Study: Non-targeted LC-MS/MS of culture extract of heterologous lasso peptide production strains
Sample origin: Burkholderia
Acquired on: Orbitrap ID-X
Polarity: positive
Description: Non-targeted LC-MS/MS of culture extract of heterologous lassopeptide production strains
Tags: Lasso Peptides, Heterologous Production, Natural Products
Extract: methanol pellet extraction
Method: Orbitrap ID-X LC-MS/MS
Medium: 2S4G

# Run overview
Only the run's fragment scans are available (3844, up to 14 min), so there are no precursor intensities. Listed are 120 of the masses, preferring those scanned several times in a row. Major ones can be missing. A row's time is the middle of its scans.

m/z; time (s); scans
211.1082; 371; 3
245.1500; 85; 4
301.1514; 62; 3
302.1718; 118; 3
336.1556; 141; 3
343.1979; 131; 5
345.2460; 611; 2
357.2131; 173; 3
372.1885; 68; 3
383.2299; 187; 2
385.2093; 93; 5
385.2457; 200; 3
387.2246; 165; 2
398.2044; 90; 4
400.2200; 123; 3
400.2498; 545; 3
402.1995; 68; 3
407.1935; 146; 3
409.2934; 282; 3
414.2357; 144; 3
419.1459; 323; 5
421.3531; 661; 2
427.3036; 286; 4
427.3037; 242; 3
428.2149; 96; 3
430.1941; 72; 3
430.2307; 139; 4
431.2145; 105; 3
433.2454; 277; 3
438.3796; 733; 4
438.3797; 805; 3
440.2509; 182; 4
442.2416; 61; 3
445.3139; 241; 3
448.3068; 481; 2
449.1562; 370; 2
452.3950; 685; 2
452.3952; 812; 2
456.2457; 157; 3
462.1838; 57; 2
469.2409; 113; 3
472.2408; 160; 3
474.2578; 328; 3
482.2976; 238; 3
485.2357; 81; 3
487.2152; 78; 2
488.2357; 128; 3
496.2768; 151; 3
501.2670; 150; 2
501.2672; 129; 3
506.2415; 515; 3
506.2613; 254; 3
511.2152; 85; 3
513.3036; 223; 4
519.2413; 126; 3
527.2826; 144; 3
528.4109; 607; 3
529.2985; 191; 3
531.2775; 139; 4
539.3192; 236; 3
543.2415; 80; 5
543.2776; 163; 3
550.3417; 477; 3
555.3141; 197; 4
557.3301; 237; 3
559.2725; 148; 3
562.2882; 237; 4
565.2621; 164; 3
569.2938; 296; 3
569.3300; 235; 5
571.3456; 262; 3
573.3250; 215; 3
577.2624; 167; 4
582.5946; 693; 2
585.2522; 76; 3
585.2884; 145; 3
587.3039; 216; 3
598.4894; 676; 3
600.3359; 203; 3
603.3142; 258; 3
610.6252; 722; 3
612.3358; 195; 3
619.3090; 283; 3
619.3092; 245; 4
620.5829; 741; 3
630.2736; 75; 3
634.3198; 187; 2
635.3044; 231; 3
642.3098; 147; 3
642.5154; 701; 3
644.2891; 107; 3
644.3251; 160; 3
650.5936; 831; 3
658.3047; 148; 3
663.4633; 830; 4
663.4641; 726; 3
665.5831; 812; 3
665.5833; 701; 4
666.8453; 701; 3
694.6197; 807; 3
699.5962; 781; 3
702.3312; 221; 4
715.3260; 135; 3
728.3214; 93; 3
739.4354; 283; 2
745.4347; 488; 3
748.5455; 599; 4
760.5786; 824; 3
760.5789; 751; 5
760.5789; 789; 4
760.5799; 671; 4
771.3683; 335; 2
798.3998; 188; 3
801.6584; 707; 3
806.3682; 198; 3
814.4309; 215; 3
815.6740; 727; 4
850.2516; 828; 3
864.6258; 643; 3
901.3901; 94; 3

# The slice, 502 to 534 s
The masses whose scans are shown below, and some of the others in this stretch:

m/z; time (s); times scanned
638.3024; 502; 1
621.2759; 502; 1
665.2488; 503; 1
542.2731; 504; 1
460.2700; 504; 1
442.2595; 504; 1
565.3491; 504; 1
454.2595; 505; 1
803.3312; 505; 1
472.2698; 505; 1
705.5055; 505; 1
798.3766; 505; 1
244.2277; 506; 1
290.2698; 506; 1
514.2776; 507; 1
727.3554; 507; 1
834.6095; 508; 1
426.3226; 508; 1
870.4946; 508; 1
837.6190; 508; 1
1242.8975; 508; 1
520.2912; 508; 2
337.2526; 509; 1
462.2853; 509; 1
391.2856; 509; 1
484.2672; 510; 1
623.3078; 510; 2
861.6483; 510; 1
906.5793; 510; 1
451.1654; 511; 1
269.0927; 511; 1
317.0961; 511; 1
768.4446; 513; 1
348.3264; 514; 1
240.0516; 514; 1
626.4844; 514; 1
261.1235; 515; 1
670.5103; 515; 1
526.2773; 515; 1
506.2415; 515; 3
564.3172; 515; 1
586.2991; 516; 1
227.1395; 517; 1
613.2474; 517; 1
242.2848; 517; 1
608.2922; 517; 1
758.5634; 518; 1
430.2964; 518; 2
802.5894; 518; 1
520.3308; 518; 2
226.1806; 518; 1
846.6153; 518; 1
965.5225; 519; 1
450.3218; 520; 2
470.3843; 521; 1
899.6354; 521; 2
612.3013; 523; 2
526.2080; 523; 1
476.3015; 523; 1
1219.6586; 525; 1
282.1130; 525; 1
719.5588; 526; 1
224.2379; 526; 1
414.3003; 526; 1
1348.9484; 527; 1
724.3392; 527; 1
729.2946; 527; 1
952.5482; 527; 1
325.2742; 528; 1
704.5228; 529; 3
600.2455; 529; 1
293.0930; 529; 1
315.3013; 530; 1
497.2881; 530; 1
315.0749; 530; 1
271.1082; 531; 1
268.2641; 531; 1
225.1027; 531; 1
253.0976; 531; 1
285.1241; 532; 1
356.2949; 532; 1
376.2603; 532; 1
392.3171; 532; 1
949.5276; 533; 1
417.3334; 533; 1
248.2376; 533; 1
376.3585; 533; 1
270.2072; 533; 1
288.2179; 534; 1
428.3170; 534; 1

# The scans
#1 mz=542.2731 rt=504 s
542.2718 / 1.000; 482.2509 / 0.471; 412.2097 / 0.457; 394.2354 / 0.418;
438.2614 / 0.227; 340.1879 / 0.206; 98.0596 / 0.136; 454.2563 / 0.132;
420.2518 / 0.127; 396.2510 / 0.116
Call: Tentatively Thailanstatin D, CC(=O)OC(C)C=CC(=O)NC1CC(C)C(CC=C(C)C=CC2CC3(CO3)CC(CC(=O)O)O2)OC1C or a related isomer (C28H41NO8, [M+Na]+).
Ranked candidates for C28H41NO8 [M+Na]+:
- 0.28 Thailanstatin D, CC(=O)OC(C)C=CC(=O)NC1CC(C)C(CC=C(C)C=CC2CC3(CO3)CC(CC(=O)O)O2)OC1C
- 0.07 Spliceostatin D, C=C1CC(CC(=O)O)OC(C=CC(C)=CCC2OC(C)C(NC(=O)C=CC(C)OC(C)=O)CC2C)C1O
- 0.05 C=C1OC12CC(C)(O)OC(C=CC(C)=CCC1OC(C)C(NC(=O)C=CC(C)OC(C)=O)CC1C)C2O
- 0.60 something else

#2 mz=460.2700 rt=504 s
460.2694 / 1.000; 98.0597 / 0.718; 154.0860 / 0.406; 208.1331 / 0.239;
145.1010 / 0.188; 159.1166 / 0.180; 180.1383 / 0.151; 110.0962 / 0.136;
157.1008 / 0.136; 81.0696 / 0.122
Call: Assigned ions: 208.1331 C12H18NO2+, 154.0860 C8H12NO2+, 145.1010 C11H13+, 98.0597 C5H8NO+. Composition C26H38NO6+; not identified further.

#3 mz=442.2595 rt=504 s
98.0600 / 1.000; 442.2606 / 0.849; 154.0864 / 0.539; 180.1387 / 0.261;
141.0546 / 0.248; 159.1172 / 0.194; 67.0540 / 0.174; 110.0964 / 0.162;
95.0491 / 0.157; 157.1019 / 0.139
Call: Fragments: 180.1387 C11H18NO+, 154.0864 C8H12NO2+, 141.0546 C7H9O3+, 98.0600 C5H8NO+. Composition C26H36NO5+; not identified further.

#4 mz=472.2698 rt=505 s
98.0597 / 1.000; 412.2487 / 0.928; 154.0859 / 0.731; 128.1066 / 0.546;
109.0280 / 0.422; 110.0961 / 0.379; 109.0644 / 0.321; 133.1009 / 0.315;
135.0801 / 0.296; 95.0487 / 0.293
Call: Composition C27H38NO6+; not identified further.

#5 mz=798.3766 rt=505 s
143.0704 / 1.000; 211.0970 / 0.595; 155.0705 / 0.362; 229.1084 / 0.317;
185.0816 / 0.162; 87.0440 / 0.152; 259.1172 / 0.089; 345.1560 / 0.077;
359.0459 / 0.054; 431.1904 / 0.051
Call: Low-mass fragments fit 155.0705 C8H11O3+, 143.0704 C7H11O3+, 87.0440 C4H7O2+.

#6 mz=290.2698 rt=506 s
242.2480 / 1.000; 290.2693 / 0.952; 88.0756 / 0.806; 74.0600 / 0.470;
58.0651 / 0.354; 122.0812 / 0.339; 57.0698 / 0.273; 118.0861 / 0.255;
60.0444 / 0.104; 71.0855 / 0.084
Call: Assigned product ions: 242.2480 C15H32NO+, 88.0756 C4H10NO+, 74.0600 C3H8NO+. Ion C16H36NO3+, likely [M+H]+ of C16H35NO3; structure open. Class: Organonitrogen compounds.
Ranked candidates for C16H35NO3 [M+H]+:
- 0.49 N,N-bis(2-hydroxyethyl)dodecan-1-amine oxide, CCCCCCCCCCCC[N+]([O-])(CCO)CCO
- 0.51 something else

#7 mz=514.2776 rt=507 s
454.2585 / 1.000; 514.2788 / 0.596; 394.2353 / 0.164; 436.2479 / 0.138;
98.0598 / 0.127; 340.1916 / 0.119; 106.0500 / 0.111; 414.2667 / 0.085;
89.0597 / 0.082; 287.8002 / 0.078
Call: Assigned product ions: 454.2585 C27H36NO5+, 436.2479 C27H34NO4+, 394.2353 C23H33NNaO3+, 340.1916 C21H26NO3+, 106.0500 C3H8NO3+, 98.0598 C5H8NO+. Ion C27H41NNaO7+, likely [M+Na]+ of C27H41NO7; structure open.
Ranked candidates for C27H41NO7 [M+Na]+:
- 0.34 CC(=O)OC(C)C=CC(=O)NC1CC(C)C(CC=C(C)C=CC2CC3(CO3)CC(C)(O)O2)OC1C
- 0.13 CC(=O)OC(C)C=CC(=O)NC1CC(C)C(CC=C(C)C=CC2OC(C)CC3(CO3)C2O)OC1C
- 0.06 CC(=O)OCC=CC(=O)NC1CC(C)C(CC=C(C)C=CC2OC(C)(C)CC3(CO3)C2O)OC1C
- 0.05 CC(=O)OC(C)C=CC(=O)NC1CC(C)C(CC=C(C)C=CC2OCCC3(OC3C)C2O)OC1C
- 0.05 CC(=O)OC(C)C=CC(=O)NC1CCC(CC=C(C)C=CC2OC(C)(C)CC3(CO3)C2O)OC1C
- 0.37 something else

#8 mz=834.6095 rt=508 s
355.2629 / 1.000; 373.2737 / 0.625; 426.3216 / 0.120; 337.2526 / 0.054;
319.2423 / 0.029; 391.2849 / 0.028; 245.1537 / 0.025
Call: Peaks explained: 426.3216 C24H44NO5+, 373.2737 C24H37O3+, 355.2629 C24H35O2+, 337.2526 C24H33O+. Composition C48H84NO10+; not identified further.

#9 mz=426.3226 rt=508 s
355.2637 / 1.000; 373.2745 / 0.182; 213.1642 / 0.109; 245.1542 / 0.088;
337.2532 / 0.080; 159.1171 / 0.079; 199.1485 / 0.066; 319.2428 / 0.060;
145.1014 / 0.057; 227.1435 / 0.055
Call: Assigned ions: 373.2745 C24H37O3+, 355.2637 C24H35O2+, 337.2532 C24H33O+, 213.1642 C16H21+, 199.1485 C15H19+, 159.1171 C12H15+. cholic acid, C24H40O5, [M+NH4]+, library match (level 2). SMILES C1(O)CC2C(C(O)CC3CC(O)CCC32C)C2CCC(C(C)CCC(=O)O)C12C Regioisomers cannot be ruled out by MS2. (Lipids and lipid-like molecules > Steroids and steroid derivatives)

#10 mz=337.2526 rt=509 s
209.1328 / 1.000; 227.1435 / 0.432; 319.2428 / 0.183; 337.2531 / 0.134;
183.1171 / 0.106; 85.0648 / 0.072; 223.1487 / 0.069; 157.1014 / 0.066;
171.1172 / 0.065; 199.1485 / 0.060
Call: Peaks explained: 319.2428 C24H31+, 227.1435 C16H19O+, 209.1328 C16H17+. Tentative composition C24H33O+. Possibly formed in the source.

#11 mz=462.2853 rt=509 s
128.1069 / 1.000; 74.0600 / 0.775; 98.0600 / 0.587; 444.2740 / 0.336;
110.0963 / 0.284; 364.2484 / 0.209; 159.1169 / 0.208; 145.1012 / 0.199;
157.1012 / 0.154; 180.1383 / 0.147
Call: Fragments: 444.2740 C26H38NO5+, 128.1069 C7H14NO+, 98.0600 C5H8NO+, 74.0600 C3H8NO+. Composition C26H40NO6+; not identified further.

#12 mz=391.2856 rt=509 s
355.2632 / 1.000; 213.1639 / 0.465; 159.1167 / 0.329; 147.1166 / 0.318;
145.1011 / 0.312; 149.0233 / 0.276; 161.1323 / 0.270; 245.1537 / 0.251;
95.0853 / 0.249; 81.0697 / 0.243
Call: Ion C24H39O4+, likely [M+H]+ of C24H38O4; structure open. Class: Steroids and steroid derivatives.
Ranked candidates:
- 0.16 CC(CCC(=O)O)C1CCC2C3CC(=O)C4CC(O)CCC4(C)C3CCC12C as [M+H]+
- 0.06 3beta,7beta-Dihydroxychol-5-en-24-oic Acid, CC(CCC(=O)O)C1CCC2C3C(O)C=C4CC(O)CCC4(C)C3CCC12C as [M+H]+
- 0.04 Muricholic acid, CC(CCC(=O)O)C1CCC2C3C(O)C(O)C4CC(O)CCC4(C)C3CCC12C as [M+H-H2O]+
- 0.04 12alpha-hydroxy-3-oxo-5beta-cholan-24-oate, CC(CCC(=O)O)C1CCC2C3CCC4CC(=O)CCC4(C)C3CC(O)C12C as [M+H]+
- 0.70 something else

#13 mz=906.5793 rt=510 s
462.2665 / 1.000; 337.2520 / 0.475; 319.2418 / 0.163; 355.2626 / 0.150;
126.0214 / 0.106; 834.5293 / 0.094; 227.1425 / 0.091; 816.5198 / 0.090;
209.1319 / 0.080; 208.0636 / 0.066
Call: Ion C50H84NO11S+, likely [M+H]+ of C50H83NO11S; structure open. Class: Steroids and steroid derivatives.
Ranked candidates for C50H83NO11S [M+H]+:
- 0.48 CC(CCC(=O)OC1CCC2(C)C(C1)CC(O)C1C2CC(O)C2(C)C(C(C)CCC(=O)NCCS(=O)(=O)O)CCC12)C1CCC2C3C(O)CC4CC(O)CCC4(C)C3CC(O)C12C
- 0.06 CC(CCC(=O)NCCS(=O)(=O)OC1CCC2(C)C(C1)CC(O)C1C2CC(O)C2(C)C(C(C)CCC(=O)O)CCC12)C1CCC2C3C(O)CC4CC(O)CCC4(C)C3CC(O)C12C
- 0.46 something else

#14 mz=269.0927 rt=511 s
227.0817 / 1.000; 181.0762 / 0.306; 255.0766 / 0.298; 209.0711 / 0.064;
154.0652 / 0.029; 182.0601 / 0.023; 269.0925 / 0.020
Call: Ion C15H13N2O3+, likely [M+H]+ of C15H12N2O3; structure open. Class: Harmala alkaloids.
Ranked candidates for C15H12N2O3 [M+H]+:
- 0.25 COC(=O)c1cc2c([nH]c3ccccc32)c(C(C)=O)n1
- 0.05 COC(=O)c1cc2c([nH]c3ccccc32)c(C=CO)n1 (in silico)
- 0.05 COC(=O)c1nc(C=O)c2[nH]c3ccccc3c2c1C
- 0.65 something else

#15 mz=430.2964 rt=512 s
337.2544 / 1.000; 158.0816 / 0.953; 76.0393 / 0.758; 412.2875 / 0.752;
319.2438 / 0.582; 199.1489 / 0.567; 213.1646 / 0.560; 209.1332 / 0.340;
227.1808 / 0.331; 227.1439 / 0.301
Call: Fragments: 213.1646 C16H21+, 199.1489 C15H19+, 158.0816 C7H12NO3+, 76.0393 C2H6NO2+. Putatively glycocholic acid (C26H43NO6, [M+H-2H2O]+): CC(CCC(O)=NCC(=O)O)C1CCC2C3C(O)CC4CC(O)CCC4(C)C3CC(O)C12C. (Steroids and steroid derivatives)

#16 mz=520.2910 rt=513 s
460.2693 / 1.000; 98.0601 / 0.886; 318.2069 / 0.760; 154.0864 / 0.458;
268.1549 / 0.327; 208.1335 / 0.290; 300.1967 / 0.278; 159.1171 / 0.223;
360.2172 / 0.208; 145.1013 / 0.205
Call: Comes out with scan 1, and the two masses fit one molecule, C28H41NO8, as [M+Na]+ there and [M+H]+ here. That would make the ion C28H42NO8+.

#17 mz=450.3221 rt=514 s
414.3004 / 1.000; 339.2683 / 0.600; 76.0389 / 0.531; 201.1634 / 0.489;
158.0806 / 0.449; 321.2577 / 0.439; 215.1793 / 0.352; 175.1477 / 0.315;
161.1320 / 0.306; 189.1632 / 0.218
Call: C26H43NO5, seen as [M+H]+. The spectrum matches Glycoursodeoxycholic acid, CC(CCC(=O)NCC(=O)O)C1CCC2C3C(O)CC4CC(O)CCC4(C)C3CCC12C (MSI level 2). Isomers are not excluded. Belongs to Lipids and lipid-like molecules > Steroids and steroid derivatives.

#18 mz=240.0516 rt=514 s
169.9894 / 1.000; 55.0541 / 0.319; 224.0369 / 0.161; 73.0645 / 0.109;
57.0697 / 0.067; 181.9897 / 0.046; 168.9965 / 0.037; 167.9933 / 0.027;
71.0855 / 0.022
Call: Composition C11H14NOS2+; not identified further. This scan alone may not settle the call. Some main peaks are unassigned, so the spectrum may be mixed.

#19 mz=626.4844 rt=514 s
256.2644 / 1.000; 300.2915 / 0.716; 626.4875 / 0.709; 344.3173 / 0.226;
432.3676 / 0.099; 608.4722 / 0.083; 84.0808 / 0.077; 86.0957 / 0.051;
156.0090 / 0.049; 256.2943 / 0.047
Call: Tentative composition C32H68NO10+.
Ranked candidates for C32H67NO10 [M+H]+:
- 0.14 CCCCCCCCCCCCN(CCOCCO)CCOCCOCCOCCOCCOCCOCCOCCO (in silico)
- 0.86 something else

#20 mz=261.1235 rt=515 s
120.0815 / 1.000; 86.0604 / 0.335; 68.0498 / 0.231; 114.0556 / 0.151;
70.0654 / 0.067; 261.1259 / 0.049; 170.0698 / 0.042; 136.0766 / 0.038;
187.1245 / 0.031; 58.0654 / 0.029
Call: Fragments: 120.0815 C8H10N+, 114.0556 C5H8NO2+, 86.0604 C4H8NO+, 68.0498 C4H6N+. Ion C14H17N2O3+, likely [M+H]+ of C14H16N2O3; structure open. Class: Carboxylic acids and derivatives.

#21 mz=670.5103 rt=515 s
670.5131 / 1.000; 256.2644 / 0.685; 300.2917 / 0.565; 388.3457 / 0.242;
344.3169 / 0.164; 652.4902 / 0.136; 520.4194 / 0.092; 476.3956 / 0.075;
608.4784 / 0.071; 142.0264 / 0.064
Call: Ion C34H72NO11+, likely [M+H]+ of C34H71NO11; structure open.
Ranked candidates for C34H71NO11 [M+H]+:
- 0.09 CCCCCCCCCCCCN(CCOCCO)CCOCCOCCOCCOCCOCCOCCOCCOCCO (in silico)
- 0.08 CCCCCCCCCCCCN(CCOCCOCCO)CCOCCOCCOCCOCCOCCOCCOCCO (in silico)
- 0.83 something else

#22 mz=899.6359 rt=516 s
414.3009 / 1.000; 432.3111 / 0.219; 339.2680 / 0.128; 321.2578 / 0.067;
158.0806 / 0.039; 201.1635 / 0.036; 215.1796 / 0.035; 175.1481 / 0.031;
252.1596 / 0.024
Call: Appears at about the same time as scan 17, and together they fit one molecule, C26H43NO5, as [M+H]+ there and [2M+H]+ here. So this ion is probably C52H87N2O10+.

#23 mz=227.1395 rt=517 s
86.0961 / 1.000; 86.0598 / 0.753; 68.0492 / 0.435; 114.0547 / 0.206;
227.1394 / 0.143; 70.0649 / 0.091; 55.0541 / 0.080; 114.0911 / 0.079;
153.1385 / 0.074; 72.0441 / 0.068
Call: Level 3: C11H18N2O3 | [M+H]+ | cyclo(L-Leu-L-4-Hyp) or isomer | CC(C)CC1NC(=O)C2CC(O)CN2C1=O. Compound class: Organic acids and derivatives > Carboxylic acids and derivatives.

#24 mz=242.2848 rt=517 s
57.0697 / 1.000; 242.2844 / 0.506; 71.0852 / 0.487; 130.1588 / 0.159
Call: Composition C16H36N+; not identified further. Class: Organonitrogen compounds.

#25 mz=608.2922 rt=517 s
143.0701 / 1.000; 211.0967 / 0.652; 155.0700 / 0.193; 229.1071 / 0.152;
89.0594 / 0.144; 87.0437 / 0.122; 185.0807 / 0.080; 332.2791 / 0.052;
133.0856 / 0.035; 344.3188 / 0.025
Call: C27H46NO14+ fits the precursor's mass; [M+NH4]+ of C27H42O14. Structure not assigned.

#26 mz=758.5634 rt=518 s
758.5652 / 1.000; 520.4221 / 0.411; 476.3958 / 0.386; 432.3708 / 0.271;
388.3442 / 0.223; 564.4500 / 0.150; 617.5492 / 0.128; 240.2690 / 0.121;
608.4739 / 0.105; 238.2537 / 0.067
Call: Unassigned.

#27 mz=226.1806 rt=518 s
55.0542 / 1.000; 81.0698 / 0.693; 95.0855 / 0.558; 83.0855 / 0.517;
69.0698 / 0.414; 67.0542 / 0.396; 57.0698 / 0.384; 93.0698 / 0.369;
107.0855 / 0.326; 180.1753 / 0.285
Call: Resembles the [M+H-H2O]+ spectrum of FA 13:1;O2 (m/z 227.1642); the precursor differs by +HN -O. Ion formula C13H24NO2+. Suggests O replaced by NH (such as acid to amide). The link is tentative.

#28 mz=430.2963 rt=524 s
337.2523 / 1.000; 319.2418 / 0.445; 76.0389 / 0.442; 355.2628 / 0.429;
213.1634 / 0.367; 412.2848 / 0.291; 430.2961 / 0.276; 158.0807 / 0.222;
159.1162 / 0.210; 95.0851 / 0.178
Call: [M+H-2H2O]+ of glycocholic acid (C26H43NO6); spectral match. CC(CCC(O)=NCC(=O)O)C1CCC2C3C(O)CC4CC(O)CCC4(C)C3CC(O)C12C Isomers are not excluded. Compound class: Steroids and steroid derivatives.

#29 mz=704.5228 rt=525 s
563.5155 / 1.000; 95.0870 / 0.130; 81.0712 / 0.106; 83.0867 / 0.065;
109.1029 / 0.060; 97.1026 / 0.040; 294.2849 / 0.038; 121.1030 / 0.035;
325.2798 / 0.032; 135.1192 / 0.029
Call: Composition C38H75NO8P+; not identified further. Class: Glycerophospholipids.

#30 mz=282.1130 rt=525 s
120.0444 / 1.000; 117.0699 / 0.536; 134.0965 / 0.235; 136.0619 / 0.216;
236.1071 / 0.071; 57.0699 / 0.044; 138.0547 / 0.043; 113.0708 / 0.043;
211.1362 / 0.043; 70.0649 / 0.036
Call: Fragment formulas: 134.0965 C9H12N+, 120.0444 C7H6NO+, 117.0699 C9H9+. Composition C17H16NO3+; not identified further. Class: Benzene and substituted derivatives.

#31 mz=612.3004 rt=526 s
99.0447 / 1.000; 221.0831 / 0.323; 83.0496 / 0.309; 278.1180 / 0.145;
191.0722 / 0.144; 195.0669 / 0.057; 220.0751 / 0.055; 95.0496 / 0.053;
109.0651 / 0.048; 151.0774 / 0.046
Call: Low-mass fragments fit 99.0447 C5H7O2+, 95.0496 C6H7O+, 83.0496 C5H7O+.

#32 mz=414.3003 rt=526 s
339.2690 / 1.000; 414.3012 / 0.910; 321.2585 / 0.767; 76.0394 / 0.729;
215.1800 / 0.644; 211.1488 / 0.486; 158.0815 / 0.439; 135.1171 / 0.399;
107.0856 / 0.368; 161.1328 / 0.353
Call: Composition C26H40NO3+; not identified further. Class: Steroids and steroid derivatives. Possibly formed in the source.

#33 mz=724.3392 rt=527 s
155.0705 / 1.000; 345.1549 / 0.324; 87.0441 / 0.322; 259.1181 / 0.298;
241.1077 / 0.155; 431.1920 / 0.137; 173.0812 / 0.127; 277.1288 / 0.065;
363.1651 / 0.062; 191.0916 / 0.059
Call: Ion C32H54NO17+, likely [M+NH4]+ of C32H50O17; structure open. Class: Carboxylic acids and derivatives.
Ranked candidates for C32H50O17 [M+NH4]+:
- 0.24 CC(O)CC(=O)OC(C)CC(=O)OC(C)CC(=O)OC(C)CC(=O)OC(C)CC(=O)OC(C)CC(=O)OC(C)CC(=O)OC(C)CC(=O)O (in silico)
- 0.76 something else

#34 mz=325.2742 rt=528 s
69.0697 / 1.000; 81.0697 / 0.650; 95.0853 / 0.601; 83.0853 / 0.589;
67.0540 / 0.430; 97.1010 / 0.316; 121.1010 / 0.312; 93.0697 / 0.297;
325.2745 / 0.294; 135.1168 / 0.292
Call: Peaks explained: 95.0853 C7H11+, 83.0853 C6H11+, 81.0697 C6H9+, 69.0697 C5H9+. Composition C20H37O3+; not identified further. Class: Glycerolipids.

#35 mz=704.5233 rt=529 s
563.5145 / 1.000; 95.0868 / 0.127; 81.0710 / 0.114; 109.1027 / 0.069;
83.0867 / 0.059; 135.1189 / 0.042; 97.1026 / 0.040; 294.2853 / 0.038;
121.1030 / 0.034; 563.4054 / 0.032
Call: Composition C38H75NO8P+; not identified further. Class: Glycerophospholipids.

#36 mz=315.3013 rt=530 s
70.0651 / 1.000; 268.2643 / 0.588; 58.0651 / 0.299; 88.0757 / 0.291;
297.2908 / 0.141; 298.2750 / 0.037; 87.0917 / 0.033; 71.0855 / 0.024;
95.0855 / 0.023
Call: Ion C18H39N2O2+, likely [M+H]+ of C18H38N2O2; structure open.

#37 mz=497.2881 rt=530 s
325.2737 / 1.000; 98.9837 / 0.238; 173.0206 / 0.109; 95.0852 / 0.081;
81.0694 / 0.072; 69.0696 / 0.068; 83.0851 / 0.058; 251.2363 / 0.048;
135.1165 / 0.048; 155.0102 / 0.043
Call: Ion C23H46O9P+, likely [M+H]+ of C23H45O9P; structure open. Class: Glycerophospholipids.

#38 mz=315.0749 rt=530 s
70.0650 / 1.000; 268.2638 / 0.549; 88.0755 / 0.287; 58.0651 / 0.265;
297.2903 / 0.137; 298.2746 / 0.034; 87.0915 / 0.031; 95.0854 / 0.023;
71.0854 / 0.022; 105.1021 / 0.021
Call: Low-mass fragments fit 88.0755 C4H10NO+, 70.0650 C4H8N+, 58.0651 C3H8N+.

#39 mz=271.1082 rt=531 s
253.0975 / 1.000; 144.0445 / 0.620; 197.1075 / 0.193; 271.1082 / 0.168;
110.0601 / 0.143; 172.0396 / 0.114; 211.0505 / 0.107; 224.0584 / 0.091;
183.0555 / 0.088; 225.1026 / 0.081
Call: Ion C15H15N2O3+, likely [M+H]+ of C15H14N2O3; structure open.
Ranked candidates for C15H14N2O3 [M+H]+:
- 0.44 5-(1H-indol-3-yl)-2-propyl-1,3-oxazole-4-carboxylic acid, CCCc1nc(C(=O)O)c(-c2c[nH]c3ccccc23)o1
- 0.56 something else

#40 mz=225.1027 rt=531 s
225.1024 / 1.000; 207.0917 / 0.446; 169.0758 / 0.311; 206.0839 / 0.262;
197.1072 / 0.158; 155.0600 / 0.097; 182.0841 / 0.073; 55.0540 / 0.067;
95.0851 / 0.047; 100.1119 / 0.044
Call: Composition C14H13N2O+; not identified further.

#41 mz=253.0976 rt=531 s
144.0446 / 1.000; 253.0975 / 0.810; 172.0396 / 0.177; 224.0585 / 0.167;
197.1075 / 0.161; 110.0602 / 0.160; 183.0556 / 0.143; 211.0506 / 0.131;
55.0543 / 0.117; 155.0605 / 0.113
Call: Elutes with scan 39, and the two masses fit one molecule, C15H14N2O3, as [M+H]+ there and [M+H-H2O]+ here. So this ion is probably C15H13N2O2+.

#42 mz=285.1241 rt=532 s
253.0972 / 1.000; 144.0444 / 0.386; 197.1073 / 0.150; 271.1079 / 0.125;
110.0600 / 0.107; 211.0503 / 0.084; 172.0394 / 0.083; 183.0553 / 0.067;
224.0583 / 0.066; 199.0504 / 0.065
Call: Fragments: 253.0972 C15H13N2O2+, 197.1073 C13H13N2+, 144.0444 C9H6NO+. Ion C16H17N2O3+, likely [M+H]+ of C16H16N2O3; structure open. Class: Indoles and derivatives.
Ranked candidates for C16H16N2O3 [M+H]+:
- 0.48 methyl 5-(1H-indol-3-yl)-2-propyl-1,3-oxazole-4-carboxylate, CCCc1nc(C(=O)OC)c(-c2c[nH]c3ccccc23)o1
- 0.52 something else

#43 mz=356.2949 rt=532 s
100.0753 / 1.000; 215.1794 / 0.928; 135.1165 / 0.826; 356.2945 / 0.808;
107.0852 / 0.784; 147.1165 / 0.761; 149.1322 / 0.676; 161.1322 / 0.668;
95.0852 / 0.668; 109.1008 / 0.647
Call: Ion C24H38NO+, likely [M+H-2H2O]+ of C24H41NO3; structure open. Class: Steroids and steroid derivatives.
Ranked candidates:
- 0.08 CC(CCC(N)=O)C1CCC2C3CC(O)C4CC(O)CCC4(C)C3CCC12C as [M+H-2H2O]+ (in silico)
- 0.04 CC(CCC(N)=O)C1CCC2C3C(O)CC4CC(O)CCC4(C)C3CCC12C as [M+H-2H2O]+
- 0.03 CC(CCC(N)=O)C1CCC2C3CC=C4CC(O)CCC4(C)C3CCC12C as [M+H-H2O]+
- 0.85 something else

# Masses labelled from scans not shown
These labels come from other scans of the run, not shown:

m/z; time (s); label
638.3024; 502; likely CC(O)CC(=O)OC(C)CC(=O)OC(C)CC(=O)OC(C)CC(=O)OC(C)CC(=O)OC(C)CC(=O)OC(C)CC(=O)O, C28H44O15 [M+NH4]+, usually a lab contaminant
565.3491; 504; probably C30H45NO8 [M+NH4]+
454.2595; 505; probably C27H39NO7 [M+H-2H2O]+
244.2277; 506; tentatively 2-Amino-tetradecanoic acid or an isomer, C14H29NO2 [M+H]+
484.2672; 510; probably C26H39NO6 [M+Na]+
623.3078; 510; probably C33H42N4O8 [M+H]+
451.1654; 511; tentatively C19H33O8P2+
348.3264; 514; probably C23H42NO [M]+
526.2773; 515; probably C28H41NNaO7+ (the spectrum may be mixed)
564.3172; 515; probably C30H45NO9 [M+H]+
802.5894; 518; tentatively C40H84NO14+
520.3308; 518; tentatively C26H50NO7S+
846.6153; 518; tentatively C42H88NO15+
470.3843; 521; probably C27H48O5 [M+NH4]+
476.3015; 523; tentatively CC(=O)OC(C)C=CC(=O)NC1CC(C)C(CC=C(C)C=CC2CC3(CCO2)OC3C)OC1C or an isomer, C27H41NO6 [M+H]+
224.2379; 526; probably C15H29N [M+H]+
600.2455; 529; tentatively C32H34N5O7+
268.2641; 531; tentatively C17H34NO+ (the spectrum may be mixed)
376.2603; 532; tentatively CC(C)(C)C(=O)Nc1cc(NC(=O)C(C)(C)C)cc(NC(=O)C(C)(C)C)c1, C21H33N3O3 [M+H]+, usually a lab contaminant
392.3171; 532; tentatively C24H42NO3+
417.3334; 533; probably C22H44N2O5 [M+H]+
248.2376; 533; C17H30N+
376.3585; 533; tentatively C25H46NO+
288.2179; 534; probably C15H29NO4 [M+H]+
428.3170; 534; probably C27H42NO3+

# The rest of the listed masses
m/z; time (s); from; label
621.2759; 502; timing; probably [M+H]+ of the molecule that gives 638.3024 (C28H44O15), usually a lab contaminant
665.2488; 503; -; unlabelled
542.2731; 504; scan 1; tentatively Thailanstatin D or an isomer, C28H41NO8 [M+Na]+
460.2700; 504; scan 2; C26H38NO6+
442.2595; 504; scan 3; C26H36NO5+
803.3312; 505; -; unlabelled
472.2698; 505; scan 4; C27H38NO6+
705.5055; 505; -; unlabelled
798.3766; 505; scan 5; unlabelled
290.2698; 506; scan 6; probably C16H35NO3 [M+H]+
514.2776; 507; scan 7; probably C27H41NO7 [M+Na]+
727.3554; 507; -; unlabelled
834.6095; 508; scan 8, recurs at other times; C48H84NO10+ (perhaps background, or a peak's tail)
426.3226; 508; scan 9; putatively cholic acid, C24H40O5 [M+NH4]+
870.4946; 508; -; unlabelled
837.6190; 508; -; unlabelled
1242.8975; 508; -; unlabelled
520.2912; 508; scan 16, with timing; probably [M+H]+ of the molecule that gives 542.2731 (tentatively Thailanstatin D or an isomer)
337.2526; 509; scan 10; tentatively C24H33O+
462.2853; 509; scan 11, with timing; probably [M+H]+ of the molecule that gives 484.2672 (C26H39NO6)
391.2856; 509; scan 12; probably C24H38O4 [M+H]+
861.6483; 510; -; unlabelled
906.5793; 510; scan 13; probably C50H83NO11S [M+H]+
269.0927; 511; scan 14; probably C15H12N2O3 [M+H]+
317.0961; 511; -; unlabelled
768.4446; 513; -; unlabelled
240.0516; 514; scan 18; probably C11H14NOS2+ (the spectrum may be mixed)
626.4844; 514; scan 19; tentatively C32H68NO10+
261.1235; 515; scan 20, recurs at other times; probably C14H16N2O3 [M+H]+ (perhaps background, or a peak's tail)
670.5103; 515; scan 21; probably C34H71NO11 [M+H]+
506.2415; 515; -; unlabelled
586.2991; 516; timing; probably [M+Na]+ of the molecule that gives 564.3172 (C30H45NO9)
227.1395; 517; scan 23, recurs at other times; tentatively cyclo(L-Leu-L-4-Hyp) or an isomer, C11H18N2O3 [M+H]+ (perhaps background, or a peak's tail)
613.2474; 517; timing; probably [M+Na]+ of the molecule that gives 608.2922 (C27H42O14)
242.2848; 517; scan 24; C16H36N+
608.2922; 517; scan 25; probably C27H42O14 [M+NH4]+
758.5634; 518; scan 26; unlabelled
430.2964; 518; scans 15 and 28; putatively glycocholic acid, C26H43NO6 [M+H-2H2O]+
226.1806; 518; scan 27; C13H24NO2+
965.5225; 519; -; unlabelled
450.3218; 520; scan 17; putatively Glycoursodeoxycholic acid, C26H43NO5 [M+H]+
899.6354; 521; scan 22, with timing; probably [2M+H]+ of the molecule that gives 450.3218 (putatively Glycoursodeoxycholic acid)
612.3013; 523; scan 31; unlabelled
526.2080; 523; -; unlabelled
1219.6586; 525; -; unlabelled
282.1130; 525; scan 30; C17H16NO3+
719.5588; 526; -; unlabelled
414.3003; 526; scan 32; C26H40NO3+
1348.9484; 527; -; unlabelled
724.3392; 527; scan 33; probably C32H50O17 [M+NH4]+
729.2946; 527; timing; probably [M+Na]+ of the molecule that gives 724.3392 (C32H50O17)
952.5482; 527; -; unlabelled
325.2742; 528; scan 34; C20H37O3+
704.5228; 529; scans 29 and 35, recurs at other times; C38H75NO8P+ (perhaps background, or a peak's tail)
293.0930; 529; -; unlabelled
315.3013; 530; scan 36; probably C18H38N2O2 [M+H]+
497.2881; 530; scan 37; probably C23H45O9P [M+H]+
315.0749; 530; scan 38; unlabelled
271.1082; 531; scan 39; probably C15H14N2O3 [M+H]+
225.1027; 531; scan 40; C14H13N2O+
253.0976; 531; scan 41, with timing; probably [M+H-H2O]+ of the molecule that gives 271.1082 (C15H14N2O3)
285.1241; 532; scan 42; probably C16H16N2O3 [M+H]+
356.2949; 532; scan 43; probably C24H41NO3 [M+H-2H2O]+
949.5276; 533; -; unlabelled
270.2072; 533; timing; probably [M+H-H2O]+ of the molecule that gives 288.2179 (C15H29NO4)

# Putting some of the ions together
- At 502 s, 2 masses probably come from one molecule, likely CC(O)CC(=O)OC(C)CC(=O)OC(C)CC(=O)OC(C)CC(=O)OC(C)CC(=O)OC(C)CC(=O)OC(C)CC(=O)O (C28H44O15), usually a lab contaminant: 638.3024 [M+NH4]+ and 621.2759 [M+H]+.
- At 504 s, 2 masses probably come from one molecule, tentatively Thailanstatin D or an isomer (C28H41NO8): 542.2731 [M+Na]+ and 520.2912 [M+H]+.
- At 510 s, 2 masses probably come from one molecule, C26H39NO6: 484.2672 [M+Na]+ and 462.2853 [M+H]+.
- At 515 s, 2 masses probably come from one molecule, C30H45NO9: 564.3172 [M+H]+ and 586.2991 [M+Na]+.
- At 517 s, 2 masses probably come from one molecule, C27H42O14: 608.2922 [M+NH4]+ and 613.2474 [M+Na]+.
- At 520 s, 2 masses probably come from one molecule, putatively Glycoursodeoxycholic acid (C26H43NO5): 450.3218 [M+H]+ and 899.6354 [2M+H]+.
- At 527 s, 2 masses probably come from one molecule, C32H50O17: 724.3392 [M+NH4]+ and 729.2946 [M+Na]+.
- At 531 s, 2 masses probably come from one molecule, C15H14N2O3: 271.1082 [M+H]+ and 253.0976 [M+H-H2O]+.
- At 534 s, 2 masses probably come from one molecule, C15H29NO4: 288.2179 [M+H]+ and 270.2072 [M+H-H2O]+.